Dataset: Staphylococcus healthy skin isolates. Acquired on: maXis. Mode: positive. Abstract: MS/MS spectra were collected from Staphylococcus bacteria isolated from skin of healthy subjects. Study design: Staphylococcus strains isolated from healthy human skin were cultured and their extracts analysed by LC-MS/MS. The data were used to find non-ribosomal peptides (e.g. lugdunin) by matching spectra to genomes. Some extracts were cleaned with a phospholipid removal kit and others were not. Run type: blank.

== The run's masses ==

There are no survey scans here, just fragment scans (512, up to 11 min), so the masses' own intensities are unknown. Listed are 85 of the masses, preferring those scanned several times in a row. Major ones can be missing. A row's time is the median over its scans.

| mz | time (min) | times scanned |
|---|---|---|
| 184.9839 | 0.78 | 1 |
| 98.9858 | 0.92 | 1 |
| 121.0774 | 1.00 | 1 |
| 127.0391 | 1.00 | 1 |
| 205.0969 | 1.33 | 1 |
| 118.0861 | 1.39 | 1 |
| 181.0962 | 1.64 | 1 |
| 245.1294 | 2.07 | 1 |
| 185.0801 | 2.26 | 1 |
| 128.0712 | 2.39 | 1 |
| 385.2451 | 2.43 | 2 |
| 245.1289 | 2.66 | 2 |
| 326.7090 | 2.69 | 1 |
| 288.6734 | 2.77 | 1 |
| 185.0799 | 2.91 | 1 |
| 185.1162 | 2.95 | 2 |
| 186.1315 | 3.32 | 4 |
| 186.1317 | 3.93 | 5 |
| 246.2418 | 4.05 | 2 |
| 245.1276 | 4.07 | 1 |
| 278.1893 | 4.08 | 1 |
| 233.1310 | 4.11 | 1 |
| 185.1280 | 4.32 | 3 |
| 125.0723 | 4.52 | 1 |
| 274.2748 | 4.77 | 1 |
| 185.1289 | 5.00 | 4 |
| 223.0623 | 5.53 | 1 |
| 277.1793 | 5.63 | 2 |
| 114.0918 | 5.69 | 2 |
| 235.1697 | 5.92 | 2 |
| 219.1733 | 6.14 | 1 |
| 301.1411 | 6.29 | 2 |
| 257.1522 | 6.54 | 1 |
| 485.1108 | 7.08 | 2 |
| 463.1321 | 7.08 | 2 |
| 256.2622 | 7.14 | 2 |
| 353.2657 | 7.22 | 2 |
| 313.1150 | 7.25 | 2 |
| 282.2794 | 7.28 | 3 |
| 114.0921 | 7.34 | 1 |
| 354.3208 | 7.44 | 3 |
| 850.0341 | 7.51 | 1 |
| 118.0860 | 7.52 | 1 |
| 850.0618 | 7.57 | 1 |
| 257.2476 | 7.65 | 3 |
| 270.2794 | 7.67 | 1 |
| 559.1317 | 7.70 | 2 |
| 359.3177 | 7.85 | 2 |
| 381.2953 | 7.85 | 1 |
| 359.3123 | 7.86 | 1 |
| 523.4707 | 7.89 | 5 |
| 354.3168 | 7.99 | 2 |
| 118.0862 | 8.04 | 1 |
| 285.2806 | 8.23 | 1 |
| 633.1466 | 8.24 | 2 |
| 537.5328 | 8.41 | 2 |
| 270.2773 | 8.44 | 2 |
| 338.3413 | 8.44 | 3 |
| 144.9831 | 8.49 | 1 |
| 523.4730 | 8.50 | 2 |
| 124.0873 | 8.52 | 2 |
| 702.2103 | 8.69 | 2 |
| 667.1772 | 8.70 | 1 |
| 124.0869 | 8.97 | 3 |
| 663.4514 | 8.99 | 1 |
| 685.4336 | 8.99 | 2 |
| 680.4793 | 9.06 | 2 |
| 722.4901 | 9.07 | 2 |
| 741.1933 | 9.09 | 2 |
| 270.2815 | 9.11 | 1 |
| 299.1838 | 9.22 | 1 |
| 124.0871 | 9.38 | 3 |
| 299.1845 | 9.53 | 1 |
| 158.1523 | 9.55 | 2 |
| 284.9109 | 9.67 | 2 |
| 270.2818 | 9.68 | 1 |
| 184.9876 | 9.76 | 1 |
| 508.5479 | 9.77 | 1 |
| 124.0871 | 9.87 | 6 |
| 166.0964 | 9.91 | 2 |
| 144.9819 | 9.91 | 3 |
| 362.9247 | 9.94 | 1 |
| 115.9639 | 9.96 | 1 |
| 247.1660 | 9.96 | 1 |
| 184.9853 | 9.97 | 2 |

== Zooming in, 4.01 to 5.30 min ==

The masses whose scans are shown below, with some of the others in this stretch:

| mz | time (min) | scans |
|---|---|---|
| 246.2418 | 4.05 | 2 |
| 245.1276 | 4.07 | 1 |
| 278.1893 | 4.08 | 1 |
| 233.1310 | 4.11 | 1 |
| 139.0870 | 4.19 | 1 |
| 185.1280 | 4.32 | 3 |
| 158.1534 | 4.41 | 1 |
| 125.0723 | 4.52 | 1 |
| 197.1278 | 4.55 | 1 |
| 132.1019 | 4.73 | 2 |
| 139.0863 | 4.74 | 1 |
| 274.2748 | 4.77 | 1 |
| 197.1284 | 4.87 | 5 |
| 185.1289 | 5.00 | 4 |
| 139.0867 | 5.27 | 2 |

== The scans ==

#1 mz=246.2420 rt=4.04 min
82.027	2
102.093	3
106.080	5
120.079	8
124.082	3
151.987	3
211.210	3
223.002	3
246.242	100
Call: The ion is C14H32NO2+. This scan alone may not settle the call.

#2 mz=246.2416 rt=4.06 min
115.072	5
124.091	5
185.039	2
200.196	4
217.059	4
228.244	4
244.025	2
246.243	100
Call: The ion is C14H32NO2+. This scan alone may not settle the call.

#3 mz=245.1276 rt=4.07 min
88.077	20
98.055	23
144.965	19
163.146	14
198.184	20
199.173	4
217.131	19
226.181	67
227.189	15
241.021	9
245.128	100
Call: Ion formula probably C14H17N2O2+. This scan alone may not settle the call.

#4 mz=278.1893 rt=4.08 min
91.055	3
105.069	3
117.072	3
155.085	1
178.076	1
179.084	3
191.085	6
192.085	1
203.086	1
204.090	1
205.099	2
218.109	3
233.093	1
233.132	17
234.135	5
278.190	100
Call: The ion is C20H24N+. This scan alone may not settle the call.
Peaks:
- 91.055: C7H7+
- 105.069: C8H9+
- 155.085: C12H11+
- 179.084: C14H11+ loss of C6H13N
- 191.085: C15H11+ loss of C5H13N
- 205.099: C16H13+ loss of C4H11N
- 233.132: C18H17+ loss of C2H7N
- 278.190: C20H24N+ precursor

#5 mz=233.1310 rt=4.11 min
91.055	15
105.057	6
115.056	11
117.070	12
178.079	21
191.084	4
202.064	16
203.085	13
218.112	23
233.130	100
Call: The ion is C18H17+. Class: Dibenzocycloheptenes. This scan alone may not settle the call.
Peaks:
- 91.055: C7H7+
- 117.070: C9H9+
- 191.084: C15H11+ loss of C3H6
- 203.085: C16H11+ loss of C2H6
- 233.130: C18H17+ precursor

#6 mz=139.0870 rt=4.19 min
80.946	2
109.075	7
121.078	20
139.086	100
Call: C7H11N2O+; most likely C7H10N2O as [M+H]+. No structure assigned.
Possible structures for C7H10N2O [M+H]+ (probability):
- 0.10 CCc1cncc(CO)n1 (in silico)
- 0.08 (2-prop-2-enyl-1H-imidazol-5-yl)methanol, C=CCc1ncc(CO)[nH]1
- 0.04 3-(2-methyl-1H-imidazol-5-yl)prop-2-en-1-ol, Cc1ncc(C=CCO)[nH]1
- 0.78 something else
Peaks:
- 109.075: C6H9N2+ loss of CH2O
- 121.078: C7H9N2+ loss of H2O
- 139.086: C7H11N2O+ precursor

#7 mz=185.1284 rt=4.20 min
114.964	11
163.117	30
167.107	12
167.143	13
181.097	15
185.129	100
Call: Ion formula probably C9H17N2O2+.

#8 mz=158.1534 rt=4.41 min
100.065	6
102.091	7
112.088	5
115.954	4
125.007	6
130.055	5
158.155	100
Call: Ion formula probably C9H20NO+.

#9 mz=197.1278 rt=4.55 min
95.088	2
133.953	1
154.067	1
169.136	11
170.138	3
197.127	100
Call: Ion formula probably C10H17N2O2+.

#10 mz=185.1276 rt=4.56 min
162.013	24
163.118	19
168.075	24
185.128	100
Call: Ion formula probably C9H17N2O2+.

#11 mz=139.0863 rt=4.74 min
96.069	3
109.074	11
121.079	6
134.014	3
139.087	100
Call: C7H11N2O+; most likely C7H10N2O as [M+H]+. No structure assigned.
Possible structures for C7H10N2O [M+H]+ (probability):
- 0.14 2-(3-methyloxetan-3-yl)-1H-imidazole, CC1(c2ncc[nH]2)COC1
- 0.04 5-methyl-2-(oxiran-2-ylmethyl)-1H-imidazole, Cc1cnc(CC2CO2)[nH]1
- 0.04 (2,5-dimethylpyrimidin-4-yl)methanol, Cc1ncc(C)c(CO)n1
- 0.78 something else
Peaks:
- 109.074: C6H9N2+ loss of CH2O
- 139.087: C7H11N2O+ precursor

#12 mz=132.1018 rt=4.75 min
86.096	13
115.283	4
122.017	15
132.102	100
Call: The ion is C6H14NO2+. This scan alone may not settle the call.

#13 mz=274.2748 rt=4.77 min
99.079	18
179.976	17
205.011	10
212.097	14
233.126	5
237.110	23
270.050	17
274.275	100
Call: Ion formula probably C16H36NO2+. This scan alone may not settle the call.

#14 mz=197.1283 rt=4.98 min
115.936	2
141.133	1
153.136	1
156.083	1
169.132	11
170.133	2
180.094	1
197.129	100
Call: Ion formula probably C10H17N2O2+.
Peaks:
- 169.132: C9H17N2O+ loss of CO
- 197.129: C10H17N2O2+ precursor

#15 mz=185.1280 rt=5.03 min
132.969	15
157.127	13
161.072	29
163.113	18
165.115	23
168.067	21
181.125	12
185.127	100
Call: Ion formula probably C9H17N2O2+. This scan alone may not settle the call.

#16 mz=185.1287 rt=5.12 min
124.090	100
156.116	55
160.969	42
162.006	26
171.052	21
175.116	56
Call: Ion formula probably C9H17N2O2+. This scan alone may not settle the call.

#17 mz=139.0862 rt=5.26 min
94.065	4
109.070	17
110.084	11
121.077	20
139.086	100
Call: C7H11N2O+; most likely C7H10N2O as [M+H]+. No structure assigned.
Possible structures for C7H10N2O [M+H]+ (probability):
- 0.10 (3-amino-5-methyl-4-pyridinyl)methanol, Cc1cncc(N)c1CO
- 0.05 1-hydroxy-3,4-dimethylpyridin-2-imine, Cc1ccn(O)c(=N)c1C
- 0.85 something else
Peaks:
- 94.065: C6H8N+ loss of CH3NO
- 121.077: C7H9N2+ loss of H2O
- 139.086: C7H11N2O+ precursor

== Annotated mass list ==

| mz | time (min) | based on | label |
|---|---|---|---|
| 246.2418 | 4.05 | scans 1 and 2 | probably C14H32NO2+ |
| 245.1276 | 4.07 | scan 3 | tentatively C14H17N2O2+ |
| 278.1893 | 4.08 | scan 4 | probably C20H24N+ |
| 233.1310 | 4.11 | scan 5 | probably C18H17+ |
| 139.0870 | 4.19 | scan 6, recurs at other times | probably C7H10N2O [M+H]+ (perhaps background, or a peak's tail) |
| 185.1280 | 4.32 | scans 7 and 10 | tentatively C9H17N2O2+ |
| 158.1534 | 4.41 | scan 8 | tentatively C9H20NO+ |
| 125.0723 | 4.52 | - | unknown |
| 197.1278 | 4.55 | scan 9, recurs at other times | tentatively C10H17N2O2+ (perhaps background, or a peak's tail) |
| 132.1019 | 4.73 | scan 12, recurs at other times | probably C6H14NO2+ (perhaps background, or a peak's tail) |
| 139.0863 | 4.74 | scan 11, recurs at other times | probably C7H10N2O [M+H]+ (perhaps background, or a peak's tail) |
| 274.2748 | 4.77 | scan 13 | tentatively C16H36NO2+ |
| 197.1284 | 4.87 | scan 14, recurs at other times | tentatively C10H17N2O2+ (perhaps background, or a peak's tail) |
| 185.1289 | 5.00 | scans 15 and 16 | tentatively C9H17N2O2+ |
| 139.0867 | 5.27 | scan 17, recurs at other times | probably C7H10N2O [M+H]+ (perhaps background, or a peak's tail) |